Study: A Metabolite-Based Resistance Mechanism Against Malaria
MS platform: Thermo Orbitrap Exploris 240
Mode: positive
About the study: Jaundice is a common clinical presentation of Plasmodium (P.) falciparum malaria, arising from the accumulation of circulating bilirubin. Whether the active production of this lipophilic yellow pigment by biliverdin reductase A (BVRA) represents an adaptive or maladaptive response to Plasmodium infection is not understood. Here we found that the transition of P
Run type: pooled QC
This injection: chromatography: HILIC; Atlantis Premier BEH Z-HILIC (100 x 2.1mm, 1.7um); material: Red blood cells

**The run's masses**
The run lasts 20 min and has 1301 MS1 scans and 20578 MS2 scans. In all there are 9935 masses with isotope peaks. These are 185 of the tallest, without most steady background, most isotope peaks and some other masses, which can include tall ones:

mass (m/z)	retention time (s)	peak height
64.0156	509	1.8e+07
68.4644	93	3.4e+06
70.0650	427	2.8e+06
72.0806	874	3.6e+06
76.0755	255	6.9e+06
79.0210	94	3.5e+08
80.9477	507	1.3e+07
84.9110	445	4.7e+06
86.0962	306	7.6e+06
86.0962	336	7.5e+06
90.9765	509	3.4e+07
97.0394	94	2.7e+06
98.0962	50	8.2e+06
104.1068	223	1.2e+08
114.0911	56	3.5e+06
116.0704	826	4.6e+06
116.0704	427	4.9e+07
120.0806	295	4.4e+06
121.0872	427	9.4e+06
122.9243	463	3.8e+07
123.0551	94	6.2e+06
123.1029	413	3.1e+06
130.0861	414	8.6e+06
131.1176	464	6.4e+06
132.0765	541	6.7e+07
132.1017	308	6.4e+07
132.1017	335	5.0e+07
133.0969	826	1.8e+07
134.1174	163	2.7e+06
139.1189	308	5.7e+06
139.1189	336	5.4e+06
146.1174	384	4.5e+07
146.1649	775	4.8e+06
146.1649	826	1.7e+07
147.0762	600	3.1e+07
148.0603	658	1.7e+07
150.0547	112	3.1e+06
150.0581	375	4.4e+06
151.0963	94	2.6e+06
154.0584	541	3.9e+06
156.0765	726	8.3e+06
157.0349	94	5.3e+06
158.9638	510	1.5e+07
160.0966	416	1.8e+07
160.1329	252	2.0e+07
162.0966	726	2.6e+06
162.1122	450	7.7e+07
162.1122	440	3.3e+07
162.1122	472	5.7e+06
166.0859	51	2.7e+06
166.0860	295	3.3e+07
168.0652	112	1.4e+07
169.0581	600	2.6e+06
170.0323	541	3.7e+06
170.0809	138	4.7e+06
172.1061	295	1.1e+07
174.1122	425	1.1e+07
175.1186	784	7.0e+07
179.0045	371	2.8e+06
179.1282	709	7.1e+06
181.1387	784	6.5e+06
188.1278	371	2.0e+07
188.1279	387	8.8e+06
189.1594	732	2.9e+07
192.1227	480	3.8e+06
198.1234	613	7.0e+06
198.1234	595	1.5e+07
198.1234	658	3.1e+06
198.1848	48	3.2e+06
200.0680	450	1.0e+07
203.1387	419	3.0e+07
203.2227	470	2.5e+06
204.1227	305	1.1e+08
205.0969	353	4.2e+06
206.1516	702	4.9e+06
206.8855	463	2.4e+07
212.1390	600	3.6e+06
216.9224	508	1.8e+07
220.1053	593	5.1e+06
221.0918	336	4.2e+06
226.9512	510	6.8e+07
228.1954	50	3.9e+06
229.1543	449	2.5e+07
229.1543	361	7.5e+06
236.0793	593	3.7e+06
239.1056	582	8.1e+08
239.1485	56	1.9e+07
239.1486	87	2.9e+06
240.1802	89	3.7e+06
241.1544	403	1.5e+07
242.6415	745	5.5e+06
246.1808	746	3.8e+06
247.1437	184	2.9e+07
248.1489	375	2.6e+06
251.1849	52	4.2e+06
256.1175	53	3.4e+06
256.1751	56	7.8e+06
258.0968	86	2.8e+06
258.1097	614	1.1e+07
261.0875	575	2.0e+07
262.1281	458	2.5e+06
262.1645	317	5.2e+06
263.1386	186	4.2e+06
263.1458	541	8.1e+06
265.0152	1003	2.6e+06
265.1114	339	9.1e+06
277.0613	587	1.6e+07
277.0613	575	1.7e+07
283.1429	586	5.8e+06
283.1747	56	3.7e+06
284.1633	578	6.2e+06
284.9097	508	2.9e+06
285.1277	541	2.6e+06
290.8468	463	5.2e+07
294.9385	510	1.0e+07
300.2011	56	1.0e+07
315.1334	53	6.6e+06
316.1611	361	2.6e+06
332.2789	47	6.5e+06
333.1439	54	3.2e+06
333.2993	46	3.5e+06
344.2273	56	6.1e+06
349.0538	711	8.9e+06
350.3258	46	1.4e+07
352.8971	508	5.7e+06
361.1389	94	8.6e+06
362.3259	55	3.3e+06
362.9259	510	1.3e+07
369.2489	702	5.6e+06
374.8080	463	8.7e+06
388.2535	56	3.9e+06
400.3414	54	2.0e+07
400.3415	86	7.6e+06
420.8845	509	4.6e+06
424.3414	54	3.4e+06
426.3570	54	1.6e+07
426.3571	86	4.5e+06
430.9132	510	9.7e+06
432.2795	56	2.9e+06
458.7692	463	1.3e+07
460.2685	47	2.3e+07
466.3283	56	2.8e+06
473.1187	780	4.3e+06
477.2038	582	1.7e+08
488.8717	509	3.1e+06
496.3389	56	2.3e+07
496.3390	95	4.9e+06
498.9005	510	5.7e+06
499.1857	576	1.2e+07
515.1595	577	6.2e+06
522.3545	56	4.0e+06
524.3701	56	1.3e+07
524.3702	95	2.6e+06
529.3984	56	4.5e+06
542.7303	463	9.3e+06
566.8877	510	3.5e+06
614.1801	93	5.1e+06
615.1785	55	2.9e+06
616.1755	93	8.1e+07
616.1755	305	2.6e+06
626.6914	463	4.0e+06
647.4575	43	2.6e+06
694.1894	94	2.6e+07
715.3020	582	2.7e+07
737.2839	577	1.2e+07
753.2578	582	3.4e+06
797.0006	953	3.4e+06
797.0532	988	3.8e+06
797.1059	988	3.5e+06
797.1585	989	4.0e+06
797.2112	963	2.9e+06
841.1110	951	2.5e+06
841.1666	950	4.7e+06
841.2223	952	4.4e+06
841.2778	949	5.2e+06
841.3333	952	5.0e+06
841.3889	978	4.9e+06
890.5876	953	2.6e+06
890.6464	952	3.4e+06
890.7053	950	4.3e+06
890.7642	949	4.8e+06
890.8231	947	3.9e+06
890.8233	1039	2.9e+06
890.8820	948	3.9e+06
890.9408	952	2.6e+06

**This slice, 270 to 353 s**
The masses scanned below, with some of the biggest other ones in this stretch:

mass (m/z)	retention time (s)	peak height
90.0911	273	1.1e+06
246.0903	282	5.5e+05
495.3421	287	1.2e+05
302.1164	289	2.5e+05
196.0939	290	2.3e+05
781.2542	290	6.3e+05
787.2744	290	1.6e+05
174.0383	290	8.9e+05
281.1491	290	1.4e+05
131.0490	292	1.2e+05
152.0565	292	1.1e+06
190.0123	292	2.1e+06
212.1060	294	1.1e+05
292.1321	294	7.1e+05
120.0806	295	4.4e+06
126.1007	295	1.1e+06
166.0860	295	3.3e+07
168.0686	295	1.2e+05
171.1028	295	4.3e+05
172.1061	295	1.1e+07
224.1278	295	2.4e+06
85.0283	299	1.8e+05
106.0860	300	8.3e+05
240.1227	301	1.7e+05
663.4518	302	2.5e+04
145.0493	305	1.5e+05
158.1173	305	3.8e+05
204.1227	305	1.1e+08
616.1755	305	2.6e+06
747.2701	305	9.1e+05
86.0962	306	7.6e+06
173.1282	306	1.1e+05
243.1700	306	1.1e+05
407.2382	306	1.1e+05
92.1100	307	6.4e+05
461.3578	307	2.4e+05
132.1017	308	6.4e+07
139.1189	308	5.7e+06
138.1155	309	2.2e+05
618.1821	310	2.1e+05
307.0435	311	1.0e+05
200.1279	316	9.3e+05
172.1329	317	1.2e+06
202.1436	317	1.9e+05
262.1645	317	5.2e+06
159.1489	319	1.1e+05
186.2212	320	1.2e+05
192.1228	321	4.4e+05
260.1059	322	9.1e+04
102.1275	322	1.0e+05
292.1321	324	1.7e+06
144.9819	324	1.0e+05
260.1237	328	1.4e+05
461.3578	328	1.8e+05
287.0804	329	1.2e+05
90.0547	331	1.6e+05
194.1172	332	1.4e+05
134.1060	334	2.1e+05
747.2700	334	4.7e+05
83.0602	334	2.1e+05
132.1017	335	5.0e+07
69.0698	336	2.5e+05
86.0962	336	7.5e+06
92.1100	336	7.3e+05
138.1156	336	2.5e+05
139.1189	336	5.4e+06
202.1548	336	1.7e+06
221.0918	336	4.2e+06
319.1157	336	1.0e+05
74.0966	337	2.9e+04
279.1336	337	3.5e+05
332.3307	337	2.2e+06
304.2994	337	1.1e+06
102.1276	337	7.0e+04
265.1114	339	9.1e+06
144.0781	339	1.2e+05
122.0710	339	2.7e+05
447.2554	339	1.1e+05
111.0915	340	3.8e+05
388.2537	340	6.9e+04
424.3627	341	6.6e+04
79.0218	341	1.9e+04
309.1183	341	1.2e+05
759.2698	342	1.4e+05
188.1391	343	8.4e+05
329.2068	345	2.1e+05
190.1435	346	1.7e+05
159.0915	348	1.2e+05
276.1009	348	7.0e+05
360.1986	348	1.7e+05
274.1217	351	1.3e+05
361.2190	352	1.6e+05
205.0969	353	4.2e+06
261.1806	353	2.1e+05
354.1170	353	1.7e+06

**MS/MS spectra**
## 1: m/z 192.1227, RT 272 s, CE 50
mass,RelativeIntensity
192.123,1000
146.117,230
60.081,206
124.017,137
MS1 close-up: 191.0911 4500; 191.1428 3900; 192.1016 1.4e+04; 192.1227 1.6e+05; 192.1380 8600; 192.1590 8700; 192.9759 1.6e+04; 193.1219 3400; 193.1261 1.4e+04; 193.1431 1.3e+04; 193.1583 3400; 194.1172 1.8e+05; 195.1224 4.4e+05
Likely formula C8H17NO4 ([M+H]+, ion C8H18NO4+).
Assigned peaks:
60.081 = C3H10N+
146.117 = C7H16NO2+
192.123 = C8H18NO4+ (precursor)

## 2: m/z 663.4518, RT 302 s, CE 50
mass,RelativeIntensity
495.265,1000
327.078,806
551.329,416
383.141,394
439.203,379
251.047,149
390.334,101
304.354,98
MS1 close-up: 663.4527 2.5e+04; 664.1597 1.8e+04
[M+H]+ of C42H63O4P; probably Tris(2,4-di-tert-butylphenyl)phosphate, CC(C)(C)c1ccc(OP(=O)(Oc2ccc(C(C)(C)C)cc2C(C)(C)C)Oc2ccc(C(C)(C)C)cc2C(C)(C)C)c(C(C)(C)C)c1 or a near isomer.
Assigned peaks:
251.047 = C12H12O4P+
327.078 = C18H16O4P+
383.141 = C22H24O4P+
439.203 = C26H32O4P+
495.265 = C30H40O4P+
551.329 = C34H48O4P+
Structure candidates for C42H63O4P [M+H]+, most likely first:
0.30 Tris(2,4-di-tert-butylphenyl)phosphate, CC(C)(C)c1ccc(OP(=O)(Oc2ccc(C(C)(C)C)cc2C(C)(C)C)Oc2ccc(C(C)(C)C)cc2C(C)(C)C)c(C(C)(C)C)c1
0.05 tris(3,5-ditert-butylphenyl) phosphate, CC(C)(C)c1cc(OP(=O)(Oc2cc(C(C)(C)C)cc(C(C)(C)C)c2)Oc2cc(C(C)(C)C)cc(C(C)(C)C)c2)cc(C(C)(C)C)c1
0.05 tris[2-(2,4,4-trimethylpentan-2-yl)phenyl] phosphate, CC(C)(C)CC(C)(C)c1ccccc1OP(=O)(Oc1ccccc1C(C)(C)CC(C)(C)C)Oc1ccccc1C(C)(C)CC(C)(C)C
0.60 other

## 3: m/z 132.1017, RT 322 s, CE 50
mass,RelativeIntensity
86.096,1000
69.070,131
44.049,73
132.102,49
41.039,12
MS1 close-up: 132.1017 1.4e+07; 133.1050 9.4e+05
[M+H]+ of C6H13NO2; probably Leucine, CC(C)CC(N)C(=O)O or a near isomer.
Assigned peaks:
44.049 = C2H6N+
69.070 = C5H9+
86.096 = C5H12N+
132.102 = C6H14NO2+ (precursor)

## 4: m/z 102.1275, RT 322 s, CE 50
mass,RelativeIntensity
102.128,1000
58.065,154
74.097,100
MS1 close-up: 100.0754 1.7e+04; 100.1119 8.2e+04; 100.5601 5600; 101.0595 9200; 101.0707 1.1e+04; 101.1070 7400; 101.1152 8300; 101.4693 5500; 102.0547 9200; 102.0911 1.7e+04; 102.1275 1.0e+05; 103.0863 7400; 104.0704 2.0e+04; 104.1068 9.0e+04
Likely Triethylamine, CCN(CC)CC (C6H15N, [M+H]+). Class: Organonitrogen compounds. A better scan would help confirm this.
Assigned peaks:
58.065 = C3H8N+
74.097 = C4H12N+
102.128 = C6H16N+ (precursor)
Structure candidates for C6H15N [M+H]+, most likely first:
0.72 Triethylamine, CCN(CC)CC
0.28 other

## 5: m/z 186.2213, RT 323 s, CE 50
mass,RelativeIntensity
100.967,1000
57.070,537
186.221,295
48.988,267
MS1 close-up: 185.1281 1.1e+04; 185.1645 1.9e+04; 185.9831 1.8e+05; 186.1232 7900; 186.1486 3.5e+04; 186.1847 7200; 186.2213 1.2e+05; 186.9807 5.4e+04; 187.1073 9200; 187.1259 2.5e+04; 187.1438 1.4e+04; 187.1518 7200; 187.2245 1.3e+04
Ion formula C12H28N+; adduct and structure open. Much of the strong signal is not assigned to this ion. The spectrum may be mixed.

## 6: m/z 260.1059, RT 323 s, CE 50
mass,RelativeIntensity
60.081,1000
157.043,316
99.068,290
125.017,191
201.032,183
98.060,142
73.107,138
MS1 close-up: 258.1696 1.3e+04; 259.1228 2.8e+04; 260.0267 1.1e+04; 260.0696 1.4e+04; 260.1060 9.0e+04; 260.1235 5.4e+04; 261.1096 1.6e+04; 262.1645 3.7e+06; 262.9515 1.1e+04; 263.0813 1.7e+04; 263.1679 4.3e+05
Tentative composition C10H18N3O3S+.
Assigned peaks:
60.081 = C3H10N+
98.060 = C5H8NO+
125.017 = C5H5N2S+
157.043 = C6H9N2OS+
201.032 = C7H9N2O3S+

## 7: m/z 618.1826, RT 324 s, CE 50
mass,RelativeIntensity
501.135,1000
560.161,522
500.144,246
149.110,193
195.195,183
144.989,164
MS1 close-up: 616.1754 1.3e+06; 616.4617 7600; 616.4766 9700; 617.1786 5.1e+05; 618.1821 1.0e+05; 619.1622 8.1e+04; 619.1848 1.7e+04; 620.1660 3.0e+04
Unknown.

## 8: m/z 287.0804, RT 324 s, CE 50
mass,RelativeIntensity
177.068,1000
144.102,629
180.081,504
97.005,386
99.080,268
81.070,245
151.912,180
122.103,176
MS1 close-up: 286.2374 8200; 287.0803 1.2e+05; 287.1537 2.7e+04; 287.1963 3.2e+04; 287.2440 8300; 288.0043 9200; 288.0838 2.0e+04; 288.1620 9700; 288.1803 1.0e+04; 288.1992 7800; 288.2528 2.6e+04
Tentative composition C9H21O6P2+. A better scan would help confirm this.
Assigned peaks:
81.070 = C6H9+
97.005 = CH6O3P+
99.080 = C6H11O+
177.068 = C7H14O3P+
Structure candidates for C9H20O6P2 [M+H]+, most likely first:
0.33 CCC1(COP(C)(=O)OC)COP(C)(=O)OC1
0.67 other

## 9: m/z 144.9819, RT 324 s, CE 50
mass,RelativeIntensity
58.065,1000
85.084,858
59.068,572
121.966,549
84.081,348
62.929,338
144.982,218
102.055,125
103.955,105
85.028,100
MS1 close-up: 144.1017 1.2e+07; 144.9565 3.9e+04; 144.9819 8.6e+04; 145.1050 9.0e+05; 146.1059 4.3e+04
Reads as inorganic or metal-containing ion. A better scan would help confirm this. The spectrum may be mixed.

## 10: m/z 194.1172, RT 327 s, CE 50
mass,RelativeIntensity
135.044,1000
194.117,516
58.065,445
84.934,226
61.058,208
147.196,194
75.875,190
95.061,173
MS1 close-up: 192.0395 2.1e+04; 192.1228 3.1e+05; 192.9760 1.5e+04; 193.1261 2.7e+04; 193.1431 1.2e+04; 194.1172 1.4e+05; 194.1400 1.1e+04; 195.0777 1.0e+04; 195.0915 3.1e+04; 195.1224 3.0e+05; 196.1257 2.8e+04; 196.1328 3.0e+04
Losses from the precursor: C3H9N to 135.044. By mass alone: 58.065 C3H8N+.

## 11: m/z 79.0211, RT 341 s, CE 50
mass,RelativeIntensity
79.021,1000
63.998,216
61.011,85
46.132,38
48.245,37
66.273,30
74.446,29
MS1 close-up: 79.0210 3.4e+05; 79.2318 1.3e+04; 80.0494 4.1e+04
Best structure, with high confidence: Dimethyl sulfoxide, C[S+](C)[O-] (C2H6OS, [M+H]+).
Assigned peaks:
61.011 = C2H5S+
79.021 = C2H7OS+ (precursor)
Structure candidates for C2H6OS [M+H]+, most likely first:
0.90 Dimethyl sulfoxide, C[S+](C)[O-]
0.10 other

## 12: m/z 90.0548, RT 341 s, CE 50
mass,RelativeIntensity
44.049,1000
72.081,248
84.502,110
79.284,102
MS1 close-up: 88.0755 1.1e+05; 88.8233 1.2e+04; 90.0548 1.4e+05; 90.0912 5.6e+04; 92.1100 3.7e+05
Tentatively Alanine, CC(N)C(=O)O (C3H7NO2, [M+H]+).
Assigned peaks:
44.049 = C2H6N+
Structure candidates for C3H7NO2 [M+H]+, most likely first:
0.51 Alanine, CC(N)C(=O)O
0.13 Sarcosine, CNCC(=O)O
0.36 other

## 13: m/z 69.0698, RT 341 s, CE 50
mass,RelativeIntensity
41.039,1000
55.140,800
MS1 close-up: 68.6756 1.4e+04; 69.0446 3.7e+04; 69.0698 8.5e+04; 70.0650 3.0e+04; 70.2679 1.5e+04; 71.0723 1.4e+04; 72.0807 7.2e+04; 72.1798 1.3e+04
This mass peaks at the same time as that of scan 3, which has this ion among its fragments, so it may be a piece broken off in the ion source. From this scan alone: Ion formula C5H9+; adduct and structure open. A better scan would help confirm this.
Assigned peaks:
41.039 = C3H5+

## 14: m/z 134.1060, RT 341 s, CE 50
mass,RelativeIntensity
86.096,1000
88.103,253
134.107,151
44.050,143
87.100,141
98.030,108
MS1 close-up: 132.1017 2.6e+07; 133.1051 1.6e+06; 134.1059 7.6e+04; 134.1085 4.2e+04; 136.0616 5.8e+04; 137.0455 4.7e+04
By mass alone: 86.096 C5H12N+. Commonly read as 86.096 (leucine or isoleucine immonium), though other structures fit.

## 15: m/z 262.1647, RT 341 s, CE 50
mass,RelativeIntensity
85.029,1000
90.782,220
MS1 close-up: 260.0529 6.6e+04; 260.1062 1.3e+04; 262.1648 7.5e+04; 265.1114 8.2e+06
Tentative composition C12H24NO5+. A better scan would help confirm this.
Assigned peaks:
85.029 = C4H5O2+

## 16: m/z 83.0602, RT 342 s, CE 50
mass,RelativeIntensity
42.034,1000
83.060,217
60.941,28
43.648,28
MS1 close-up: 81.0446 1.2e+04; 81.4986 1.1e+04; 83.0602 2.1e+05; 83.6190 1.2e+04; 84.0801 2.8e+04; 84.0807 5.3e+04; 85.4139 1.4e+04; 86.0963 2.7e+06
Ion formula C4H7N2+; adduct and structure open. A better scan would help confirm this.
Assigned peaks:
42.034 = C2H4N+
83.060 = C4H7N2+ (precursor)

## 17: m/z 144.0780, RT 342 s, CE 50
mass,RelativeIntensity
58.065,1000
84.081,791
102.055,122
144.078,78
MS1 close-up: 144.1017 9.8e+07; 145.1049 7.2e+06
Tentative composition C8H11NNa+. This ion alone may not settle the call. The spectrum may be mixed.
Assigned peaks:
58.065 = C3H8N+
84.081 = C5H10N+
144.078 = C8H11NNa+ (precursor)

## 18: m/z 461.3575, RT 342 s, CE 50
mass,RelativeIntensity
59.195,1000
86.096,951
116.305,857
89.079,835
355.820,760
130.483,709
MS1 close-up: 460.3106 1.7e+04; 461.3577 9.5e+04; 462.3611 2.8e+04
Ion formula C24H49N2O6+; adduct and structure open. A better scan would help confirm this. Much of the strong signal is not assigned to this ion.

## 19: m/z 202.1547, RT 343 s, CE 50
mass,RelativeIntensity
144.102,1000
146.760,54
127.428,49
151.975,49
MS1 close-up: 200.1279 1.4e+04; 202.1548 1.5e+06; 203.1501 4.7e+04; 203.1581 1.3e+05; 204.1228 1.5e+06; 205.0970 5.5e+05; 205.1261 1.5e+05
Ion formula C9H20N3O2+; adduct and structure open. A better scan would help confirm this.
Assigned peaks:
144.102 = C7H14NO2+

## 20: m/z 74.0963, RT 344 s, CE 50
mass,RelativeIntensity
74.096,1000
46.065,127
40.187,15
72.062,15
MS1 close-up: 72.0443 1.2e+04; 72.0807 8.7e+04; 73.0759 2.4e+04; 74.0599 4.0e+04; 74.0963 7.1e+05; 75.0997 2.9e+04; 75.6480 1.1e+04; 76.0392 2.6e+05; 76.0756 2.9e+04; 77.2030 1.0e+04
Ion formula C4H12N+; adduct and structure open. A better scan would help confirm this.
Assigned peaks:
46.065 = C2H8N+
74.096 = C4H12N+ (precursor)

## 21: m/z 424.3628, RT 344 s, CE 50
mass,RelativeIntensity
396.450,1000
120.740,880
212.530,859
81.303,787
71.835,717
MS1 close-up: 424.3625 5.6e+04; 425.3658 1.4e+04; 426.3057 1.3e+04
Tentative composition C22H50NO6+. A better scan would help confirm this. Much of the strong signal is not assigned to this ion.

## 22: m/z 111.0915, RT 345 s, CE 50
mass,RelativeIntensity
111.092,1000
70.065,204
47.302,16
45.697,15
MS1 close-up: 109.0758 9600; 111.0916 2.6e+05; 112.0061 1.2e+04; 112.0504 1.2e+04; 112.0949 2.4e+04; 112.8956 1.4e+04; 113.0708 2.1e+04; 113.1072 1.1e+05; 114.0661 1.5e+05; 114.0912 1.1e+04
Ion formula C6H11N2+; adduct and structure open. A better scan would help confirm this.
Assigned peaks:
70.065 = C4H8N+
111.092 = C6H11N2+ (precursor)

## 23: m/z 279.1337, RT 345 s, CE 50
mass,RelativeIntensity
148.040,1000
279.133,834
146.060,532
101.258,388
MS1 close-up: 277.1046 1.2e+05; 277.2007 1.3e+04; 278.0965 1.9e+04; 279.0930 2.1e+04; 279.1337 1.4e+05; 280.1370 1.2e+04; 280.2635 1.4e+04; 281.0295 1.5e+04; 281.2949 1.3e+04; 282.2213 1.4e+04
Tentative composition C14H19N2O4+. A better scan would help confirm this.
Assigned peaks:
146.060 = C9H8NO+
148.040 = C8H6NO2+
279.133 = C14H19N2O4+ (precursor)

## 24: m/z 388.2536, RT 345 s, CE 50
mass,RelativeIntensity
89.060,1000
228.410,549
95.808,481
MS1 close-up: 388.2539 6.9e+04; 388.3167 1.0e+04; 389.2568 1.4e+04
Tentative composition C16H38NO9+. A better scan would help confirm this. Much of the strong signal is not assigned to this ion.

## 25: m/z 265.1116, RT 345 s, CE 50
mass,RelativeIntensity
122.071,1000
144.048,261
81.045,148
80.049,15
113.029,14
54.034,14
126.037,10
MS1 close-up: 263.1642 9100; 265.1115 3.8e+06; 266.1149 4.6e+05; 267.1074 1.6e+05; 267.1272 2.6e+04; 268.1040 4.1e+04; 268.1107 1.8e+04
[M]+, C12H17N4OS, Cc1ncc(C[n+]2csc(CCO)c2C)c(=N)[nH]1, Thiamine [level 2].
Assigned peaks:
54.034 = C3H4N+
80.049 = C5H6N+
81.045 = C4H5N2+
122.071 = C6H8N3+
126.037 = C6H8NS+
144.048 = C6H10NOS+

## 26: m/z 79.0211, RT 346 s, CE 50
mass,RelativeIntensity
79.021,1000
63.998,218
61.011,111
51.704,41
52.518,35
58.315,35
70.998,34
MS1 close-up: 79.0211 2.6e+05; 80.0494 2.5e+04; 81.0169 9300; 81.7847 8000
Tentatively Dimethyl sulfoxide, C[S+](C)[O-] or a related isomer (C2H6OS, [M+H]+).
Assigned peaks:
61.011 = C2H5S+
79.021 = C2H7OS+ (precursor)
Structure candidates for C2H6OS [M+H]+, most likely first:
0.43 Dimethyl sulfoxide, C[S+](C)[O-]
0.09 2-Mercaptoethanol, OCCS
0.06 1-sulfanylethanol, CC(O)S
0.42 other

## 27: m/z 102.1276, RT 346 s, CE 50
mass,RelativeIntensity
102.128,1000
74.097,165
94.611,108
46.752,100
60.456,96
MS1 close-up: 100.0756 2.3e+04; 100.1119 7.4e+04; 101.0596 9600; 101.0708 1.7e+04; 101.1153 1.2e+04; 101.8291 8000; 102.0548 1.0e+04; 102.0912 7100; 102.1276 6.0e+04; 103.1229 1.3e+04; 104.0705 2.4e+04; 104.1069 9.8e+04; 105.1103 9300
Ion formula C6H16N+; adduct and structure open. A better scan would help confirm this.

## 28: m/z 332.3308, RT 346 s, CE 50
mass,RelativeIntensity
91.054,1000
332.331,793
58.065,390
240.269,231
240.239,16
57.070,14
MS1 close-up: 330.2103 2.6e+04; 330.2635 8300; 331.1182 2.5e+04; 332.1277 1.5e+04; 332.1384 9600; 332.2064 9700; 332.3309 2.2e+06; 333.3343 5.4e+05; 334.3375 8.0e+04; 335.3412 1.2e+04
Ion formula C23H42N+; adduct and structure open.
Assigned peaks:
58.065 = C3H8N+
91.054 = C7H7+
240.269 = C16H34N+
332.331 = C23H42N+ (precursor)

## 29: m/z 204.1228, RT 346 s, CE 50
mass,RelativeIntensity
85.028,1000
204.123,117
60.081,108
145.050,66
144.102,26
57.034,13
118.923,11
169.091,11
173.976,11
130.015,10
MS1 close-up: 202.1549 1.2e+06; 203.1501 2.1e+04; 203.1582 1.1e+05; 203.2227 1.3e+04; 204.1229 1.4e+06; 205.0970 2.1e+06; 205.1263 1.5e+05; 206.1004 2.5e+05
Neutral formula C9H17NO4 ([M+H]+); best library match Acetylcarnitine, SMILES C[N+](C)(C)CC(CC(=O)[O-])OC(C)=O. In shorthand, CAR 2:0.
Assigned peaks:
57.034 = C3H5O+
60.081 = C3H10N+ protonated trimethylamine
85.028 = C4H5O2+ acylcarnitine marker
144.102 = C7H14NO2+
145.050 = C6H9O4+
204.123 = C9H18NO4+ (precursor)

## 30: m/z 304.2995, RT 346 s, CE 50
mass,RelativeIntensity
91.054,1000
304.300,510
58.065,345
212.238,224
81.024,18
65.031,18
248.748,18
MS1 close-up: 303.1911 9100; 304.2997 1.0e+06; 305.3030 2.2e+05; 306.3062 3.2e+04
Ion formula C21H38N+; adduct and structure open.
Assigned peaks:
58.065 = C3H8N+
91.054 = C7H7+
212.238 = C14H30N+
304.300 = C21H38N+ (precursor)

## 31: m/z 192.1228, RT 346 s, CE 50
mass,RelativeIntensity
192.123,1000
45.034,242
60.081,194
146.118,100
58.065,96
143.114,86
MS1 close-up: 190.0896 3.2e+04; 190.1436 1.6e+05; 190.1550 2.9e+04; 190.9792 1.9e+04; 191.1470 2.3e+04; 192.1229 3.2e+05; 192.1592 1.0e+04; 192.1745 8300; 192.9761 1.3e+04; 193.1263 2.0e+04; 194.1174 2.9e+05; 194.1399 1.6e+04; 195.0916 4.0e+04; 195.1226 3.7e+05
Ion formula C8H18NO4+; adduct and structure open.
Assigned peaks:
45.034 = C2H5O+
58.065 = C3H8N+
60.081 = C3H10N+
146.118 = C7H16NO2+
192.123 = C8H18NO4+ (precursor)

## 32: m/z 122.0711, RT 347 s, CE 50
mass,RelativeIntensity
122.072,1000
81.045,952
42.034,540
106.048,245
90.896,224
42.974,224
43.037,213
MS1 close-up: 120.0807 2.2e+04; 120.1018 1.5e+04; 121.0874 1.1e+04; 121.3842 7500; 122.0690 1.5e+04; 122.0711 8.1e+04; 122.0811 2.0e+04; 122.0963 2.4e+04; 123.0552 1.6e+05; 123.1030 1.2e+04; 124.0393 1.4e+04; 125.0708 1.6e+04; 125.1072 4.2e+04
Elutes with scan 25, which has this ion among its fragments, so it may be a piece formed before the scan. From this scan alone: Ion formula C6H8N3+; adduct and structure open.
Assigned peaks:
42.034 = C2H4N+
81.045 = C4H5N2+
122.072 = C6H8N3+ (precursor)

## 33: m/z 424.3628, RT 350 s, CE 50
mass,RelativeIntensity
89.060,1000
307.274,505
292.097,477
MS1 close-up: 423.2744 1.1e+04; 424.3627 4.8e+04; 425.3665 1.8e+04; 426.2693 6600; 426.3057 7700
Tentatively Laureth-5, CCCCCCCCCCCCOCCOCCOCCOCCOCCO or a related isomer (C22H46O6, [M+NH4]+). A better scan would help confirm this.

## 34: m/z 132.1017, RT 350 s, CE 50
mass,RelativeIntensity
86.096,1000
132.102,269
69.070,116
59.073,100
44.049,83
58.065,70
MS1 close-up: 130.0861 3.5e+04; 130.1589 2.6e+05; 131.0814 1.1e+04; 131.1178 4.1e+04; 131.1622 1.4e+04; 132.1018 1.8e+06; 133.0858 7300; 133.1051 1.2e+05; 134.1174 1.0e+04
Likely formula C6H13NO2 ([M+H]+, ion C6H14NO2+).
Assigned peaks:
44.049 = C2H6N+
58.065 = C3H8N+
69.070 = C5H9+
86.096 = C5H12N+
132.102 = C6H14NO2+ (precursor)
Structure candidates for C6H13NO2 [M+H]+, most likely first:
0.14 Leucine, CC(C)CC(N)C(=O)O
0.03 Isoleucine, CCC(C)C(N)C(=O)O
0.83 other

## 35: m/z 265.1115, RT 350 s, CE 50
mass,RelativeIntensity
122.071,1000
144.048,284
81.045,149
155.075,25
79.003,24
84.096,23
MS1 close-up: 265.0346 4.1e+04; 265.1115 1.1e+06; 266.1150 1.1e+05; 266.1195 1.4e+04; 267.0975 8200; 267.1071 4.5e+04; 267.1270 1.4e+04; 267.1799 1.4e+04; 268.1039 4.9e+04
Ion formula C12H17N4OS+; adduct and structure open.
Assigned peaks:
81.045 = C4H5N2+
122.071 = C6H8N3+
144.048 = C6H10NOS+

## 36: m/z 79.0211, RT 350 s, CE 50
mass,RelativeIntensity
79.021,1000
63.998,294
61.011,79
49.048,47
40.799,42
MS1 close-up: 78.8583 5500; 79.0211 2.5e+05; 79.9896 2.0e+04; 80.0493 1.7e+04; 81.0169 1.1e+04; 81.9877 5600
Tentatively Dimethyl sulfoxide, C[S+](C)[O-] or a related isomer (C2H6OS, [M+H]+).
Assigned peaks:
61.011 = C2H5S+
79.021 = C2H7OS+ (precursor)
Structure candidates for C2H6OS [M+H]+, most likely first:
0.43 Dimethyl sulfoxide, C[S+](C)[O-]
0.07 2-Mercaptoethanol, OCCS
0.05 1-sulfanylethanol, CC(O)S
0.45 other

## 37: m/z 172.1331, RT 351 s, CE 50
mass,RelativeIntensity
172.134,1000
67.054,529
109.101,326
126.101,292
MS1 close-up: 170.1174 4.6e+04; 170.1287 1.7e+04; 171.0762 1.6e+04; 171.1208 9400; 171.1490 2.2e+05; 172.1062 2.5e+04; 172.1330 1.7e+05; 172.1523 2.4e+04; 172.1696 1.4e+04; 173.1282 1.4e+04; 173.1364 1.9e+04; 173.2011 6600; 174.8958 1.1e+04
Ion formula C9H18NO2+; adduct and structure open.
Assigned peaks:
67.054 = C5H7+
109.101 = C8H13+
172.134 = C9H18NO2+ (precursor)

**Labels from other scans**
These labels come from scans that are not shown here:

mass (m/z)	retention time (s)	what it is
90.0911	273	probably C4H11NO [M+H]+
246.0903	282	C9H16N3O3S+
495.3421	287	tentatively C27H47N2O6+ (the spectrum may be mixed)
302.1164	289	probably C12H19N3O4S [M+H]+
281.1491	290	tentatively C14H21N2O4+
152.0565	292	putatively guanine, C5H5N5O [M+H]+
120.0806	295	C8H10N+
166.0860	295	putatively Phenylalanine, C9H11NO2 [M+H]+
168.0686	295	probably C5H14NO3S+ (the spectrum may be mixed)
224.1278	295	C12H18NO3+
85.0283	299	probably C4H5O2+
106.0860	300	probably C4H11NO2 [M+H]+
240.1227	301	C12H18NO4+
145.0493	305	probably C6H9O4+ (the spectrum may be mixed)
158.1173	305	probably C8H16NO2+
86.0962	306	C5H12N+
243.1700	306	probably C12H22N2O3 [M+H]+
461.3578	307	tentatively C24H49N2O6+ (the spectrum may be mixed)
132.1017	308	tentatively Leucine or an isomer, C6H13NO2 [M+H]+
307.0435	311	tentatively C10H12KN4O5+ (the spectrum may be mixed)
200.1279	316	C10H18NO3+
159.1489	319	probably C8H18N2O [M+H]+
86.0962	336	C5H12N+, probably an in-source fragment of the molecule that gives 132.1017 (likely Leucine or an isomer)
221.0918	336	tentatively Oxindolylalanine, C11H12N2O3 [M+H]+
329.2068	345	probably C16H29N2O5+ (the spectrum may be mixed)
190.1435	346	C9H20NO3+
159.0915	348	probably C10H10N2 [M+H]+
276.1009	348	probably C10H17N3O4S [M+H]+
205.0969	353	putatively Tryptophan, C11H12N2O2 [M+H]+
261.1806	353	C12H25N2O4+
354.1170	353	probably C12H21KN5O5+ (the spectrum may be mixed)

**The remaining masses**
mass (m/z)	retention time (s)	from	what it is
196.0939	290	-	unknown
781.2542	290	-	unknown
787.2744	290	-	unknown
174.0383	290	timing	probably [M+Na]+ of the molecule that gives 152.0565 (putatively guanine)
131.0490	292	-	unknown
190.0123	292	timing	probably [M+K]+ of the molecule that gives 152.0565 (putatively guanine)
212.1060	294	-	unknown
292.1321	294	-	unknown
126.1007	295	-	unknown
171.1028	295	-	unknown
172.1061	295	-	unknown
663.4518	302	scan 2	likely Tris(2,4-di-tert-butylphenyl)phosphate or an isomer, C42H63O4P [M+H]+, usually a lab contaminant
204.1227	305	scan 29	putatively Acetylcarnitine, C9H17NO4 [M+H]+
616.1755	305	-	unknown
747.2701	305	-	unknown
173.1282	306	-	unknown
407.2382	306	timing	probably [2M+H]+ of the molecule that gives 204.1227 (putatively Acetylcarnitine)
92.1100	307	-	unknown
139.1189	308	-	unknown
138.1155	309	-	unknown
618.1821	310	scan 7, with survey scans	probably an isotope peak of 616.1755
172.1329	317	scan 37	C9H18NO2+
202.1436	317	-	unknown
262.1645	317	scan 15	tentatively C12H24NO5+
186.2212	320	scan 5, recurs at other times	probably C12H28N+ (the spectrum may be mixed) (perhaps background, or a peak's tail)
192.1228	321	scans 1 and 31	probably C8H17NO4 [M+H]+
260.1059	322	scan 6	tentatively C10H18N3O3S+
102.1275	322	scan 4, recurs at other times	likely Triethylamine, C6H15N [M+H]+, usually a lab contaminant (perhaps background, or a peak's tail)
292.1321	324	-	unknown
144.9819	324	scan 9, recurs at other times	probably an inorganic or metal-containing ion (perhaps background, or a peak's tail)
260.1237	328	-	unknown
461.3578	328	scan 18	probably C24H49N2O6+ (the spectrum may be mixed)
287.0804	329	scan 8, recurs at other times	tentatively C9H21O6P2+ (perhaps background, or a peak's tail)
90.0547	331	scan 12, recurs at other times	tentatively Alanine, C3H7NO2 [M+H]+ (perhaps background, or a peak's tail)
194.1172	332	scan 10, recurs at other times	unknown (perhaps background, or a peak's tail)
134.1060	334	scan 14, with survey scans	probably an isotope peak of 132.1017
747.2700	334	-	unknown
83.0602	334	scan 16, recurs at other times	probably C4H7N2+ (perhaps background, or a peak's tail)
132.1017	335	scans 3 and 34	likely Leucine or an isomer, C6H13NO2 [M+H]+
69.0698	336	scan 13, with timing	C5H9+, probably an in-source fragment of the molecule that gives 132.1017 (likely Leucine or an isomer)
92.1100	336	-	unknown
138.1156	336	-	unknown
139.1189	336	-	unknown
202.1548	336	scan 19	probably C9H20N3O2+
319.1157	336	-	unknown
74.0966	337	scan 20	probably C4H12N+
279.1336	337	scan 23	tentatively C14H19N2O4+
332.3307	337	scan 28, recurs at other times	C23H42N+ (perhaps background, or a peak's tail)
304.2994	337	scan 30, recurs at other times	C21H38N+ (perhaps background, or a peak's tail)
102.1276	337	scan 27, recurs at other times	probably C6H16N+ (perhaps background, or a peak's tail)
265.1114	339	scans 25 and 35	putatively Thiamine, C12H17N4OS [M]+
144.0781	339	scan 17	tentatively C8H11NNa+ (the spectrum may be mixed)
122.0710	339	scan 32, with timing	C6H8N3+, probably an in-source fragment of the molecule that gives 265.1114 (putatively Thiamine)
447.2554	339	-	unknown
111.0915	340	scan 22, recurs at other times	probably C6H11N2+ (perhaps background, or a peak's tail)
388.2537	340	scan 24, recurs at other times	tentatively C16H38NO9+ (the spectrum may be mixed) (perhaps background, or a peak's tail)
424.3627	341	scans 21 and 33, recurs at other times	tentatively Laureth-5 or an isomer, C22H46O6 [M+NH4]+, usually a lab contaminant (perhaps background, or a peak's tail)
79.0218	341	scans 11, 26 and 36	Dimethyl sulfoxide, C2H6OS [M+H]+, usually a lab contaminant
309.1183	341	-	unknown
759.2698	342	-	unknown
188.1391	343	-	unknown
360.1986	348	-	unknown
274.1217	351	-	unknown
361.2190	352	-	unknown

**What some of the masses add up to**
- At 292 s, 3 masses probably come from one molecule, putatively guanine (C5H5N5O): 152.0565 [M+H]+, 174.0383 [M+Na]+ and 190.0123 [M+K]+.
- At 305 s, 2 masses probably come from one molecule, putatively Acetylcarnitine (C9H17NO4): 204.1227 [M+H]+ and 407.2382 [2M+H]+.
- At 335 s, 3 masses probably come from one molecule, likely Leucine or an isomer (C6H13NO2): 132.1017 [M+H]+, 69.0698 fragment and 86.0962 fragment.
- At 339 s, 2 masses probably come from one molecule, putatively Thiamine (C12H17N4OS): 265.1114 [M]+ and 122.0710 fragment.